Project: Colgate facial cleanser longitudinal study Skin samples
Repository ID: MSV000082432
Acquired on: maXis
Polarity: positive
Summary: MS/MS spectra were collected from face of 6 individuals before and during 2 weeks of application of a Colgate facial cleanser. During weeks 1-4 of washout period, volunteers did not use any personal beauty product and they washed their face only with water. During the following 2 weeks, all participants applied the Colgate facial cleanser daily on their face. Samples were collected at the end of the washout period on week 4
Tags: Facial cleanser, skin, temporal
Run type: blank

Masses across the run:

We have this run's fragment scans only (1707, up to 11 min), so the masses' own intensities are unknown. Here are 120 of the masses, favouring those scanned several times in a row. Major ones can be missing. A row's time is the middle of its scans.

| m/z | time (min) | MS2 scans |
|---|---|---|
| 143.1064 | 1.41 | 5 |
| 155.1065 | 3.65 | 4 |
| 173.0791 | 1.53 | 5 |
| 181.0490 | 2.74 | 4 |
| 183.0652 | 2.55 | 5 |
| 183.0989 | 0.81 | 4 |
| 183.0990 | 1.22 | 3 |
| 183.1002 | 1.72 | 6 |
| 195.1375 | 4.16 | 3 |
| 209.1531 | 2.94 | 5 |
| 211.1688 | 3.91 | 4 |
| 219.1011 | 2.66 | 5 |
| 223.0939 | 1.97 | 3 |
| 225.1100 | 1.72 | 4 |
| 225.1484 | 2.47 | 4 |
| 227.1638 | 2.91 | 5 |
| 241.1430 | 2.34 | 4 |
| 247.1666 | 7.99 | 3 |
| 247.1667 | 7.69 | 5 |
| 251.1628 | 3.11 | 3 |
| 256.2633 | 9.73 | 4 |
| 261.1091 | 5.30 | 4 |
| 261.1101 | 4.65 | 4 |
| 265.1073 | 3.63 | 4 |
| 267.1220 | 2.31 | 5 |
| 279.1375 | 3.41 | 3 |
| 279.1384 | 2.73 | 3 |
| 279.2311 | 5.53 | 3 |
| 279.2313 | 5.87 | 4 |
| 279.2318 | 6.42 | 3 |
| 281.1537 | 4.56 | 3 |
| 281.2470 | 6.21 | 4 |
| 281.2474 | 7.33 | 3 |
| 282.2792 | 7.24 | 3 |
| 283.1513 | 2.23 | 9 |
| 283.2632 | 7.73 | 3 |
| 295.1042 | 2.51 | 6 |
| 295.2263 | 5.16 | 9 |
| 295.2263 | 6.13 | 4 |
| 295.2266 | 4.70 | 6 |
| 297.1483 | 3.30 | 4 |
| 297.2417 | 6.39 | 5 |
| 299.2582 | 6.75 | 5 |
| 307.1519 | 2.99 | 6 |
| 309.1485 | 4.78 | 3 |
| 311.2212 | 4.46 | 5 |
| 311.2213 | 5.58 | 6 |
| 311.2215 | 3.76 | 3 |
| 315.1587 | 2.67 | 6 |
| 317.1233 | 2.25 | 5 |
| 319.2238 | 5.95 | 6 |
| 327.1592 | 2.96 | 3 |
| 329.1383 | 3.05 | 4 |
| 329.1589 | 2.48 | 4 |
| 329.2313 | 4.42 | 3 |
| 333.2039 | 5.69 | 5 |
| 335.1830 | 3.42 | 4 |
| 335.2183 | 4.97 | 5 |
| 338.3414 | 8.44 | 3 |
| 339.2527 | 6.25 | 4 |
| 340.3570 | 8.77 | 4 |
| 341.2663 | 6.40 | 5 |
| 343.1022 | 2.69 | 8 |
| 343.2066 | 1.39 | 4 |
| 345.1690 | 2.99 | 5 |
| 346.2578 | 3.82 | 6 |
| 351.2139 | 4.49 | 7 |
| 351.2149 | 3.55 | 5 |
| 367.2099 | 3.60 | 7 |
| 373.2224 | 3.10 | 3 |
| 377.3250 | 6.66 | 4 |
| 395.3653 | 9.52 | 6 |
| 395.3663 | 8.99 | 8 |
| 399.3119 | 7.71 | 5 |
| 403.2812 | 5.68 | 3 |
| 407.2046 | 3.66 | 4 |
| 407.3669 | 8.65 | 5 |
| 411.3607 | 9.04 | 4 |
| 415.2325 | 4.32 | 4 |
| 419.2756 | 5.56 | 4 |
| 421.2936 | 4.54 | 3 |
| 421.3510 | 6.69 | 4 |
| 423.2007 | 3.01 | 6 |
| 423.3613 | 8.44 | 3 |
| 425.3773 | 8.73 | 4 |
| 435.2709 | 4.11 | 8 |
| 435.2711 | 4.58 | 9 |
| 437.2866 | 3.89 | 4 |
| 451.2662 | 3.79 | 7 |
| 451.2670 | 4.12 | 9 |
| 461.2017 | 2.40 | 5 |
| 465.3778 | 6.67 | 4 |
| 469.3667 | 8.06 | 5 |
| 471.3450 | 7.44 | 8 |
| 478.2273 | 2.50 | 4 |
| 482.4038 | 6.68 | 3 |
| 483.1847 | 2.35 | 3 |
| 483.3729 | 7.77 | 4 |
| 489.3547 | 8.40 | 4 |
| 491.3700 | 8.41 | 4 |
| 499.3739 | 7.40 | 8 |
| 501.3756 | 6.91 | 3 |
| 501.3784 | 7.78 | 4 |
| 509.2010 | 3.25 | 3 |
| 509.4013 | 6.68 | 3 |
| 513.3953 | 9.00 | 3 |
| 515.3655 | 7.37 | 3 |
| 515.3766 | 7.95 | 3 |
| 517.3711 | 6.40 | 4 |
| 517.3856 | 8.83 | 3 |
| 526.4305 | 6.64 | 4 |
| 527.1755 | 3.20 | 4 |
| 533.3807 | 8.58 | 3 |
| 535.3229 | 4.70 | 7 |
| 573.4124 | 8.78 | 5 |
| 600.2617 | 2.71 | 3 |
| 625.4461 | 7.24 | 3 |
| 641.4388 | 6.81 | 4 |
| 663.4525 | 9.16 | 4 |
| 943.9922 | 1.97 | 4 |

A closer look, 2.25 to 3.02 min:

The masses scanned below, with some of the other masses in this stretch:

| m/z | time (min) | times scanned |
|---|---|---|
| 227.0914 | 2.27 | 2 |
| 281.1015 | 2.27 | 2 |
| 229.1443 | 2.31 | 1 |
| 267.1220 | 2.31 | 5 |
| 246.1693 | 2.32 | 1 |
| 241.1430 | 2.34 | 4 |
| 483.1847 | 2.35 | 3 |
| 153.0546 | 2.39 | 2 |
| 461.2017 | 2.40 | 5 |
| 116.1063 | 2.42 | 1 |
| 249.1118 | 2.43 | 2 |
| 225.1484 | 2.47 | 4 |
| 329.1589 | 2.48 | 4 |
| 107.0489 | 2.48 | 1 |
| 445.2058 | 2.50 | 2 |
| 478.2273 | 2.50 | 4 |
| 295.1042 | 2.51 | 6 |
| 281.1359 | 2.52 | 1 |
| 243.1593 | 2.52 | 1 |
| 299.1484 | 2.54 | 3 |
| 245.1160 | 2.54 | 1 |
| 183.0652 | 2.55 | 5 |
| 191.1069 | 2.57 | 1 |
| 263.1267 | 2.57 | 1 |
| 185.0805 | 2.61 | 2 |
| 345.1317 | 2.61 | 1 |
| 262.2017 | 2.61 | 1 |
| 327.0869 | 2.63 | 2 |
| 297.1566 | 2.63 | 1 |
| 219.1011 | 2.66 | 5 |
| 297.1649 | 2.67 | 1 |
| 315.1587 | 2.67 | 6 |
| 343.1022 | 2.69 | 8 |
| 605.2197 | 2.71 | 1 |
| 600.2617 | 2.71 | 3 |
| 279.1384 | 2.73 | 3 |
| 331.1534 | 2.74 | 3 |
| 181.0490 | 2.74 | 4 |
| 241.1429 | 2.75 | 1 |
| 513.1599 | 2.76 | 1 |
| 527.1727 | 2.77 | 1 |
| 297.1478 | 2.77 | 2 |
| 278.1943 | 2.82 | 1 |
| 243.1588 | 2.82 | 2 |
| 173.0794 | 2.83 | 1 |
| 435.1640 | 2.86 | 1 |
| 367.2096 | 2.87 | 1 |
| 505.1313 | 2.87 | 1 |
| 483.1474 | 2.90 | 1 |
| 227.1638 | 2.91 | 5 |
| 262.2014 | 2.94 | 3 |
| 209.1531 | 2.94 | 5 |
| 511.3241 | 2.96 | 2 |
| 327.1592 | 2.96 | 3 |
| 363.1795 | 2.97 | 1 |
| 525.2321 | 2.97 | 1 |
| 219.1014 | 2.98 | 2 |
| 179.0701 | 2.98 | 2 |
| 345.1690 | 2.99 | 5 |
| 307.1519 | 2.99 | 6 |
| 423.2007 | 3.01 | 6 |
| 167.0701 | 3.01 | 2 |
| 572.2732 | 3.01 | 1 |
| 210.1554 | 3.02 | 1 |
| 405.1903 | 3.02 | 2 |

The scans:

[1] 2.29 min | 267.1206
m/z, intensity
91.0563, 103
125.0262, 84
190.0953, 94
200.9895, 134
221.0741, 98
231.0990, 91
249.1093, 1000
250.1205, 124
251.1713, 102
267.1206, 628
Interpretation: Composition C14H19O5+; not identified further. This scan alone may not settle the call.

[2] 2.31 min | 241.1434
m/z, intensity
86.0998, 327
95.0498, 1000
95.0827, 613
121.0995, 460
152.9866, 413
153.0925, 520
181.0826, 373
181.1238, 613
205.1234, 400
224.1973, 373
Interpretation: Mass differences fit 2 H2O to 205.1234, C2H4O2 to 181.1238. Fragments with one fitting formula: 95.0498 C6H7O+.

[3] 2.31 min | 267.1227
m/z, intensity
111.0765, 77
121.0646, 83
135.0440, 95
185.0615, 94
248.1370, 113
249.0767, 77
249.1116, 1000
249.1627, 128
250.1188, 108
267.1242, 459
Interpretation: Likely formula C14H18O5 ([M+H]+, ion C14H19O5+). This scan alone may not settle the call.
Peaks: 267.1242 = precursor; 249.1116 = C14H17O4+ (loss of H2O); 135.0440 = C8H7O2+ (loss of C6H12O3); 121.0646 = C8H9O+ (loss of C6H10O4)

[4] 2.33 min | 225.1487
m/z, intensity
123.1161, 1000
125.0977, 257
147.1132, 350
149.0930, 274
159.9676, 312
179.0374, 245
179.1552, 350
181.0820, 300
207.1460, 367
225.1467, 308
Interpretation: Composition C13H21O3+; not identified further. This scan alone may not settle the call. Some main peaks are unassigned, so the spectrum may be mixed.

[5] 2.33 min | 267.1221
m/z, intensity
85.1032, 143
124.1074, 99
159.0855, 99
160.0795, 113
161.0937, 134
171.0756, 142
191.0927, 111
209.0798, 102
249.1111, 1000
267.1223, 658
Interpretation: Best ion formula, uncertain: C14H19O5+.
Peaks: 267.1223 = precursor; 249.1111 = C14H17O4+ (loss of H2O); 209.0798 = C11H13O4+ (loss of C3H6O); 191.0927 = C8H15O5+ (loss of C6H4)

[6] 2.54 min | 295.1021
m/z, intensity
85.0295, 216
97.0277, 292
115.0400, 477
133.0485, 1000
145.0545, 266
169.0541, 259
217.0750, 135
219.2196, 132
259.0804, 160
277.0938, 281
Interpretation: Composition C11H19O9+; not identified further.
Peaks: 259.0804 = C11H15O7+ (loss of 2 H2O); 133.0485 = C5H9O4+ (loss of C6H10O5); 115.0400 = C5H7O3+ (loss of C6H12O6); 97.0277 = C5H5O2+ (loss of C6H14O7); 85.0295 = C4H5O2+

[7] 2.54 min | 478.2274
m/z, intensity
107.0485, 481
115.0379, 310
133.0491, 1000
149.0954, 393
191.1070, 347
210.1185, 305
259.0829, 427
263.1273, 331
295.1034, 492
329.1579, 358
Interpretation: Composition C21H36NO11+; not identified further. Likely class: Fatty Acyls.
Peaks: 329.1579 = C16H25O7+ (loss of C5H11NO4); 295.1034 = C11H19O9+ (loss of C10H17NO2); 191.1070 = C12H15O2+; 149.0954 = C10H13O+; 133.0491 = C5H9O4+; 115.0379 = C5H7O3+; 107.0485 = C7H7O+

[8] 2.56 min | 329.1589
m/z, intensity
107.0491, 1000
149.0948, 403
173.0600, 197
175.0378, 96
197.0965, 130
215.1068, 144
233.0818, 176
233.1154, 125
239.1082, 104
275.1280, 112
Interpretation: Likely formula C16H24O7 ([M+H]+, ion C16H25O7+).
Peaks: 275.1280 = C16H19O4+ (loss of 3 H2O); 239.1082 = C16H15O2+; 233.1154 = C14H17O3+; 233.0818 = C13H13O4+; 215.1068 = C14H15O2+; 197.0965 = C14H13O+; 175.0378 = C10H7O3+; 173.0600 = C11H9O2+; 149.0948 = C10H13O+ (loss of C6H12O6); 107.0491 = C7H7O+
Chance of each structure for C16H24O7 [M+H]+: Rhododendrin, CC(CCc1ccc(O)cc1)OC1OC(CO)C(O)C(O)C1O (0.47); CC(O)CCc1ccc(OC2OC(CO)C(O)C(O)C2O)cc1 (0.10); other (0.43)

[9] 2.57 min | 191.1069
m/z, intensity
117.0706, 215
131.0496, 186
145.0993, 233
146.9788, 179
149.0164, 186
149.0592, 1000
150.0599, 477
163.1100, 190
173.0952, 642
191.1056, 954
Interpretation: Composition C12H15O2+; not identified further. Possibly formed in the source.
Peaks: 191.1056 = precursor; 173.0952 = C12H13O+ (loss of H2O); 149.0592 = C9H9O2+ (loss of C3H6); 131.0496 = C9H7O+ (loss of C3H8O); 117.0706 = C9H9+ (loss of C3H6O2)

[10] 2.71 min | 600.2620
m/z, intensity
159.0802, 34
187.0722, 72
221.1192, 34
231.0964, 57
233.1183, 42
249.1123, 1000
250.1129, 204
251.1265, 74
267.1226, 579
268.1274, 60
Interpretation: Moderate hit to Lyoniresinol 9'-glucoside, COc1cc(C2c3c(cc(OC)c(O)c3OC)CC(CO)C2COC2OC(CO)C(O)C(O)C2O)cc(OC)c1O; C28H38O13 as [M+NH4]+. The formula is firmer than the structure. Could also be COc1cc(C2c3cc(OC)c(OC4OC(CO)C(O)C(O)C4O)c(OC)c3CC(CO)C2CO)cc(OC)c1O. (Lignan glycosides).
Peaks: 267.1226 = C14H19O5+; 251.1265 = C14H19O4+; 249.1123 = C14H17O4+; 233.1183 = C14H17O3+; 159.0802 = C11H11O+

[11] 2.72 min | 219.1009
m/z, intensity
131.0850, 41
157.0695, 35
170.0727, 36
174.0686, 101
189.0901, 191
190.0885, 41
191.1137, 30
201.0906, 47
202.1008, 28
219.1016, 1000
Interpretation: Composition C13H15O3+; not identified further.
Peaks: 219.1016 = precursor; 201.0906 = C13H13O2+ (loss of H2O); 189.0901 = C12H13O2+ (loss of CH2O); 131.0850 = C10H11+ (loss of C3H4O3)

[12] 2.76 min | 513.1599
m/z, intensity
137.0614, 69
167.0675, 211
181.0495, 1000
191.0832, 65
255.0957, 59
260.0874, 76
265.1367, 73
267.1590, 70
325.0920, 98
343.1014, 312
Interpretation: Likely formula C23H28O13 ([M+H]+, ion C23H29O13+). Likely class: Tannins.
Peaks: 343.1014 = C15H19O9+ (loss of C8H10O4); 325.0920 = C15H17O8+ (loss of C8H12O5); 267.1590 = C15H23O4+; 181.0495 = C9H9O4+
Chance of each structure for C23H28O13 [M+H]+: COc1cc(C(=O)OCC2OC(Oc3cc(O)c(OC)c(OC)c3)C(O)C(O)C2O)cc(OC)c1O (0.15); COc1cc(O)cc(OC)c1OC1OC(COC(=O)c2c(OC)cc(O)cc2OC)C(O)C(O)C1O (0.08); COc1cc(C(=O)OCC2OC(Oc3c(OC)cc(O)cc3OC)C(O)C(O)C2O)cc(OC)c1O (0.06); other (0.71)

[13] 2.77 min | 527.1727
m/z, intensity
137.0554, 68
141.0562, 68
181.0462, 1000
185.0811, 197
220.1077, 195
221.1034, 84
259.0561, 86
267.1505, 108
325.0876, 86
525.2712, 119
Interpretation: Composition C24H31O13+; not identified further. This scan alone may not settle the call. Some main peaks are unassigned, so the spectrum may be mixed.

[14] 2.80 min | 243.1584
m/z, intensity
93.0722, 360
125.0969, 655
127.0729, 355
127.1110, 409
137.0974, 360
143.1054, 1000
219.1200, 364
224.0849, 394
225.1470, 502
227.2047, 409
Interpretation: Mass differences fit H2O to 225.1470. Fragments with one fitting formula: 125.0969 C8H13O+.

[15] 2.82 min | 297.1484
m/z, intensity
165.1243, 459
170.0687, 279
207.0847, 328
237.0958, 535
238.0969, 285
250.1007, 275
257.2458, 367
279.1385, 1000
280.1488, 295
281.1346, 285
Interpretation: Best ion formula, uncertain: C19H21O3+. Some main peaks are unassigned, so the spectrum may be mixed.

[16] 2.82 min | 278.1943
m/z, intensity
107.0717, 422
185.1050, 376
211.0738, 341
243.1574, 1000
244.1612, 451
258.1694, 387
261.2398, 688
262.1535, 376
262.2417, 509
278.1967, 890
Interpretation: Mass differences fit H2O + NH3 to 243.1574.

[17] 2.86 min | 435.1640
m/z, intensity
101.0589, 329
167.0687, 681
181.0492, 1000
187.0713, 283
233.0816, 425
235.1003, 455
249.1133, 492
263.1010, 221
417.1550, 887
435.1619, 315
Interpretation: Likely formula C22H26O9 ([M+H]+, ion C22H27O9+).

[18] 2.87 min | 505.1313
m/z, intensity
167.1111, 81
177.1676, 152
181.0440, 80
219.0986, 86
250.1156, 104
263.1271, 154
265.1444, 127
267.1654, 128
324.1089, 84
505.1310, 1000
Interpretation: Best ion formula, uncertain: C22H26NaO12+. This scan alone may not settle the call.

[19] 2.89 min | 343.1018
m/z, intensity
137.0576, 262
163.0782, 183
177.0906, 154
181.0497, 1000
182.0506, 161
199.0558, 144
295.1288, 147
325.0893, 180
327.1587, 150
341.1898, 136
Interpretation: Best ion formula, uncertain: C15H19O9+.
Peaks: 325.0893 = C15H17O8+ (loss of H2O); 181.0497 = C9H9O4+ (loss of C6H10O5); 177.0906 = C11H13O2+ (loss of C4H6O7)

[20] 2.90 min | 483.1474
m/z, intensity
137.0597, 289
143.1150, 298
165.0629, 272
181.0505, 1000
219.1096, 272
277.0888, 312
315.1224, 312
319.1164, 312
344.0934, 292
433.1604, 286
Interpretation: Composition C22H27O12+; not identified further. This scan alone may not settle the call.

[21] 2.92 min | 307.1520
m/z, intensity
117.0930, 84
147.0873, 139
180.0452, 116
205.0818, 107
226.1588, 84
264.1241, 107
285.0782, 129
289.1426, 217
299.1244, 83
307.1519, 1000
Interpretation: Composition C17H23O5+; not identified further. This scan alone may not settle the call.

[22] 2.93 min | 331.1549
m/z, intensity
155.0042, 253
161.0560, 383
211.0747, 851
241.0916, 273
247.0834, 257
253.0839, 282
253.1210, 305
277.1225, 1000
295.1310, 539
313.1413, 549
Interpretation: Likely formula C19H22O5 ([M+H]+, ion C19H23O5+).

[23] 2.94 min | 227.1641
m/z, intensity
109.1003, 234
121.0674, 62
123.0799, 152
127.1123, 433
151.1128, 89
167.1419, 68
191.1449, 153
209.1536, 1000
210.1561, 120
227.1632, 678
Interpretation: Likely formula C13H22O3 ([M+H]+, ion C13H23O3+).
Peaks: 227.1632 = precursor; 209.1536 = C13H21O2+ (loss of H2O); 167.1419 = C11H19O+ (loss of C2H4O2); 151.1128 = C10H15O+ (loss of C3H8O2); 127.1123 = C8H15O+ (loss of C5H8O2); 123.0799 = C8H11O+ (loss of C5H12O2); 109.1003 = C8H13+ (loss of C5H10O3)

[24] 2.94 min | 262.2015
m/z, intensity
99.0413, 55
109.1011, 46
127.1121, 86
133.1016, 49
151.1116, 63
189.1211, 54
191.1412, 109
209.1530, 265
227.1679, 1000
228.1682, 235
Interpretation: Composition C13H28NO4+; not identified further. This scan alone may not settle the call.

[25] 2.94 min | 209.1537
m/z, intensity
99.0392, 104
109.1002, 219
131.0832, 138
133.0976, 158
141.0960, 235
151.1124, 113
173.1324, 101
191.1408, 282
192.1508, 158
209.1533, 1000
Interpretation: Appears at about the same time as scan 23, and together they fit one molecule, C13H22O3, as [M+H]+ there and [M+H-H2O]+ here. The ion is then C13H21O2+.

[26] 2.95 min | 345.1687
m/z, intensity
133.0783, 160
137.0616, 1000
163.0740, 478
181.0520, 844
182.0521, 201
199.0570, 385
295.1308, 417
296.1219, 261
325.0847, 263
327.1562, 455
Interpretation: Likely formula C20H24O5 ([M+H]+, ion C20H25O5+). Some main peaks are unassigned, so the spectrum may be mixed.

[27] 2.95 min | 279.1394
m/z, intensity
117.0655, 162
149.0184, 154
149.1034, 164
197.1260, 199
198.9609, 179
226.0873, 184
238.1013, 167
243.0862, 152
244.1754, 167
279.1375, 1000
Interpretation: Best ion formula, uncertain: C19H19O2+. This scan alone may not settle the call. Some main peaks are unassigned, so the spectrum may be mixed.

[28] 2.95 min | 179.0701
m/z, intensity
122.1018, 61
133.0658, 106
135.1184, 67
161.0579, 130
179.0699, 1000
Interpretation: Composition C10H11O3+; not identified further. This scan alone may not settle the call.

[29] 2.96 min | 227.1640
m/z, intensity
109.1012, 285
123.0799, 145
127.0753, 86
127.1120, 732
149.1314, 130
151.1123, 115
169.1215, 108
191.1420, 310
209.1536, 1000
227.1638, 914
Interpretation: Composition C13H23O3+; not identified further.
Peaks: 227.1638 = precursor; 209.1536 = C13H21O2+ (loss of H2O); 191.1420 = C13H19O+ (loss of 2 H2O); 169.1215 = C10H17O2+ (loss of C3H6O); 151.1123 = C10H15O+ (loss of C3H8O2); 149.1314 = C11H17+ (loss of C2H6O3); 127.1120 = C8H15O+ (loss of C5H8O2); 127.0753 = C7H11O2+ (loss of C6H12O); 123.0799 = C8H11O+ (loss of C5H12O2); 109.1012 = C8H13+ (loss of C5H10O3)

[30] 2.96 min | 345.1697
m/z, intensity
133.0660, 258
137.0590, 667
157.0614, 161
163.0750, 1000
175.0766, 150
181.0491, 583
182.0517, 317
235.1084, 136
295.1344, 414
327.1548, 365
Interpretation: Composition C20H25O5+; not identified further.
Peaks: 295.1344 = C19H19O3+; 181.0491 = C9H9O4+ (loss of C11H16O); 163.0750 = C10H11O2+ (loss of C10H14O3); 137.0590 = C8H9O2+

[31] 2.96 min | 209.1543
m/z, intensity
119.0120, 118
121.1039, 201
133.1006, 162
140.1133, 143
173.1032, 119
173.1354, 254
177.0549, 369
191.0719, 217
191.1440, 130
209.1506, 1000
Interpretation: Appears at about the same time as scan 23, and together they fit one molecule, C13H22O3, as [M+H]+ there and [M+H-H2O]+ here. Going by this scan only: Mass differences fit H2O to 191.1440.

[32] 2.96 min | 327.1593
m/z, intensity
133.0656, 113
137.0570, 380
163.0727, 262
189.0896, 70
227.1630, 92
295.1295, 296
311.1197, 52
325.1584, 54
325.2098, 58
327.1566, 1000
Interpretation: Appears at about the same time as scan 26, and together they fit one molecule, C20H24O5, as [M+H]+ there and [M+H-H2O]+ here. So this ion is probably C20H23O4+.

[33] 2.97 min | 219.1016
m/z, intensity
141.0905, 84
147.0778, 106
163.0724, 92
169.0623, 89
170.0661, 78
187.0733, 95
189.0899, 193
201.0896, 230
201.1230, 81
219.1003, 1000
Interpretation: Best ion formula, uncertain: C13H15O3+.

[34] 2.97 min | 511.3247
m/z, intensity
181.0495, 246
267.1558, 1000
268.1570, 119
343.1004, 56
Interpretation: Composition C26H48NaO8+; not identified further.
Peaks: 267.1558 = C13H24NaO4+; 181.0495 = C9H9O4+

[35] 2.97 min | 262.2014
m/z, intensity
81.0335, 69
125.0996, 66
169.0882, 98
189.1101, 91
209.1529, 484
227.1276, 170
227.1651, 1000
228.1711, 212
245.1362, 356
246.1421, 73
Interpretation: Best ion formula, uncertain: C13H28NO4+.
Peaks: 227.1651 = C13H23O3+ (loss of H2O + NH3); 209.1529 = C13H21O2+ (loss of 2 H2O + NH3); 81.0335 = C5H5O+
Chance of each structure for C13H24O4 [M+NH4]+: 6-(1-hydroxybutyl)-2,2,6-trimethyloxane-3-carboxylic acid, CCCC(O)C1(C)CCC(C(=O)O)C(C)(C)O1 (0.09); 2,4,6-trimethyldecanedioic acid, CC(CCCC(=O)O)CC(C)CC(C)C(=O)O (0.05); other (0.86)

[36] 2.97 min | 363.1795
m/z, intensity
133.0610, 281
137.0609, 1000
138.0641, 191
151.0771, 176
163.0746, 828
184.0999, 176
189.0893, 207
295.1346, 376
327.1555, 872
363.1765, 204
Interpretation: Likely formula C20H26O6 ([M+H]+, ion C20H27O6+).

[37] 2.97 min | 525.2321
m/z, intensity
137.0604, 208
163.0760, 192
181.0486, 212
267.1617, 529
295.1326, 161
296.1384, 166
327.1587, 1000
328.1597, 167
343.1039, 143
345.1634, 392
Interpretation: Likely formula C26H36O11 ([M+H]+, ion C26H37O11+). This scan alone may not settle the call.
Peaks: 343.1039 = C15H19O9+ (loss of C11H18O2); 327.1587 = C20H23O4+ (loss of C6H14O7); 181.0486 = C9H9O4+; 163.0760 = C10H11O2+; 137.0604 = C8H9O2+
Chance of each structure for C26H36O11 [M+H]+: Secoisolariciresinol monoglucoside, COc1cc(CC(CO)C(COC2OC(CO)C(O)C(O)C2O)Cc2ccc(O)c(OC)c2)ccc1O (0.28); COc1cc(CC(CO)C(CO)Cc2ccc(OC3OC(CO)C(O)C(O)C3O)c(OC)c2)ccc1O (0.04); other (0.68)

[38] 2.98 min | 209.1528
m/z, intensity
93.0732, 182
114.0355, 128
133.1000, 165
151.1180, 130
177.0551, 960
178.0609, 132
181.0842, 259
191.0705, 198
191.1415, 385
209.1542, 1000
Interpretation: Appears at about the same time as scan 23, and the two masses fit one molecule, C13H22O3, as [M+H]+ there and [M+H-H2O]+ here. The ion is then C13H21O2+.

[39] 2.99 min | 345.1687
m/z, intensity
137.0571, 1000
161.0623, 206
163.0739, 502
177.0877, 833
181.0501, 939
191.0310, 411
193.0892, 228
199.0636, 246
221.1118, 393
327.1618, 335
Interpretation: Composition C20H25O5+; not identified further. This scan alone may not settle the call. Some main peaks are unassigned, so the spectrum may be mixed.

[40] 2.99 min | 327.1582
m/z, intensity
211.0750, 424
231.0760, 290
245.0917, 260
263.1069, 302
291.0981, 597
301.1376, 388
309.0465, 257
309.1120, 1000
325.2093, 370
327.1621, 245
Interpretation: Appears at about the same time as scan 26, and together they fit one molecule, C20H24O5, as [M+H]+ there and [M+H-H2O]+ here. So this ion is probably C20H23O4+.

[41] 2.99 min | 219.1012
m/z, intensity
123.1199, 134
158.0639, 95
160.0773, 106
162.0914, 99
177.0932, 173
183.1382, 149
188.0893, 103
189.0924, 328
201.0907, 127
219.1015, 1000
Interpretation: Likely formula C13H14O3 ([M+H]+, ion C13H15O3+).

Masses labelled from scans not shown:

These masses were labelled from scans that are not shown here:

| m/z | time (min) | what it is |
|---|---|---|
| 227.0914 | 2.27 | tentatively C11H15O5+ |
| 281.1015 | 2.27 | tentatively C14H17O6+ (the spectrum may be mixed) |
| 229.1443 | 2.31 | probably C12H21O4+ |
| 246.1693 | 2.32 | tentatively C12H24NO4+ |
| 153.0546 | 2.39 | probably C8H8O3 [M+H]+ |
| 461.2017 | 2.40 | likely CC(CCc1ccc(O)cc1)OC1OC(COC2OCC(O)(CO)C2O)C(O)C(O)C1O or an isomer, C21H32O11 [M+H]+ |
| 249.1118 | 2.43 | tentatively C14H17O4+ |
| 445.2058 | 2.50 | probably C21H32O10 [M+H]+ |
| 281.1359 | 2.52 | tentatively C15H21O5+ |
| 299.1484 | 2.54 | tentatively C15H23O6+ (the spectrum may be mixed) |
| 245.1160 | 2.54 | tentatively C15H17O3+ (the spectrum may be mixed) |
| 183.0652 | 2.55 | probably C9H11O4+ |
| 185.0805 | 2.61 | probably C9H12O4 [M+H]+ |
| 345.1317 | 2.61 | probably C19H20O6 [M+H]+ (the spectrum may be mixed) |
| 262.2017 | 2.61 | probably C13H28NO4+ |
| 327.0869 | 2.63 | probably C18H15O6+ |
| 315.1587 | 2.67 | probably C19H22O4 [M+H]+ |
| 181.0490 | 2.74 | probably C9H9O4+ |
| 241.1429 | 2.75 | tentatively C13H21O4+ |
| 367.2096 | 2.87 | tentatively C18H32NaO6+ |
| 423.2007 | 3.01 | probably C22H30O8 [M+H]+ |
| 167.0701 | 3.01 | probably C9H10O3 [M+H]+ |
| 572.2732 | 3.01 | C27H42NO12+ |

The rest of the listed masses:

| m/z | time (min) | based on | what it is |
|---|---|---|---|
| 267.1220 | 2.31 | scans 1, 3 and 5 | probably C14H18O5 [M+H]+ |
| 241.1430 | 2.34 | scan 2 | not assigned |
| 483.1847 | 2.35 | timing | probably [M+Na]+ of the molecule that gives 461.2017 (C21H32O11) |
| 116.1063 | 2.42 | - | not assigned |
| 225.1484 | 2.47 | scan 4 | probably C13H21O3+ (the spectrum may be mixed) |
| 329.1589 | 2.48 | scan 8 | probably C16H24O7 [M+H]+ |
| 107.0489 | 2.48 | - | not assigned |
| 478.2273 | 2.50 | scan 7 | C21H36NO11+ |
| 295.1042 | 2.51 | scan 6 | C11H19O9+ |
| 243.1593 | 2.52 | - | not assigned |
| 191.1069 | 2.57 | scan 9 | C12H15O2+ |
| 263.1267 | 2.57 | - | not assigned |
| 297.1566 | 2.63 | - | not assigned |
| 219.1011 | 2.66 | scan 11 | C13H15O3+ |
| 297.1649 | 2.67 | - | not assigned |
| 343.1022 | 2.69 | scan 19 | tentatively C15H19O9+ |
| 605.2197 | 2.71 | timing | probably [M+Na]+ of the molecule that gives 600.2617 (tentatively Lyoniresinol 9'-glucoside or an isomer) |
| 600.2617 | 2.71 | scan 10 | tentatively Lyoniresinol 9'-glucoside or an isomer, C28H38O13 [M+NH4]+ |
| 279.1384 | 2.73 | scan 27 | tentatively C19H19O2+ (the spectrum may be mixed) |
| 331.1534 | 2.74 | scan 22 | probably C19H22O5 [M+H]+ |
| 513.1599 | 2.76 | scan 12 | probably C23H28O13 [M+H]+ |
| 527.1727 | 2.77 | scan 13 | probably C24H31O13+ (the spectrum may be mixed) |
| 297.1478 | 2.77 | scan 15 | tentatively C19H21O3+ (the spectrum may be mixed) |
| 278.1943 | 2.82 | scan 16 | not assigned |
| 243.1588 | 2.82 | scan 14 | not assigned |
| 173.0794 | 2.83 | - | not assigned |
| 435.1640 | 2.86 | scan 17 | probably C22H26O9 [M+H]+ |
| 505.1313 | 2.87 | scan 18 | tentatively C22H26NaO12+ |
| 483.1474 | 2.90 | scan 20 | probably C22H27O12+ |
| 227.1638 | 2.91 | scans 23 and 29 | probably C13H22O3 [M+H]+ |
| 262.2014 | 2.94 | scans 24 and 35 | probably C13H28NO4+ |
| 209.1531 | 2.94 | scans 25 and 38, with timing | probably [M+H-H2O]+ of the molecule that gives 227.1638 (C13H22O3) |
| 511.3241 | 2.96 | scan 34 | C26H48NaO8+ |
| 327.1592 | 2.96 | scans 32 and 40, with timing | probably [M+H-2H2O]+ of the molecule that gives 363.1795 (C20H26O6) |
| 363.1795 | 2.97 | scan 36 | probably C20H26O6 [M+H]+ |
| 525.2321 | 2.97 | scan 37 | probably C26H36O11 [M+H]+ |
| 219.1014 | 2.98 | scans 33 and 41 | probably C13H14O3 [M+H]+ |
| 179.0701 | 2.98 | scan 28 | probably C10H11O3+ |
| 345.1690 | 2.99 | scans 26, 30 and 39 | probably C20H24O5 [M+H]+ (the spectrum may be mixed) |
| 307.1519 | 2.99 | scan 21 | probably C17H23O5+ |
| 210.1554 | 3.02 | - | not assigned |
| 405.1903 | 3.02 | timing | probably [M+H-H2O]+ of the molecule that gives 423.2007 (C22H30O8) |

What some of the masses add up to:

- At 2.40 min, 2 masses probably come from one molecule, likely CC(CCc1ccc(O)cc1)OC1OC(COC2OCC(O)(CO)C2O)C(O)C(O)C1O or an isomer (C21H32O11): 461.2017 [M+H]+ and 483.1847 [M+Na]+.
- At 2.71 min, 2 masses probably come from one molecule, tentatively Lyoniresinol 9'-glucoside or an isomer (C28H38O13): 600.2617 [M+NH4]+ and 605.2197 [M+Na]+.
- At 2.91 min, 2 masses probably come from one molecule, C13H22O3: 227.1638 [M+H]+ and 209.1531 [M+H-H2O]+.
- At 2.97 min, 2 masses probably come from one molecule, C20H26O6: 363.1795 [M+H]+ and 327.1592 [M+H-2H2O]+.
- At 3.01 min, 2 masses probably come from one molecule, C22H30O8: 423.2007 [M+H]+ and 405.1903 [M+H-H2O]+.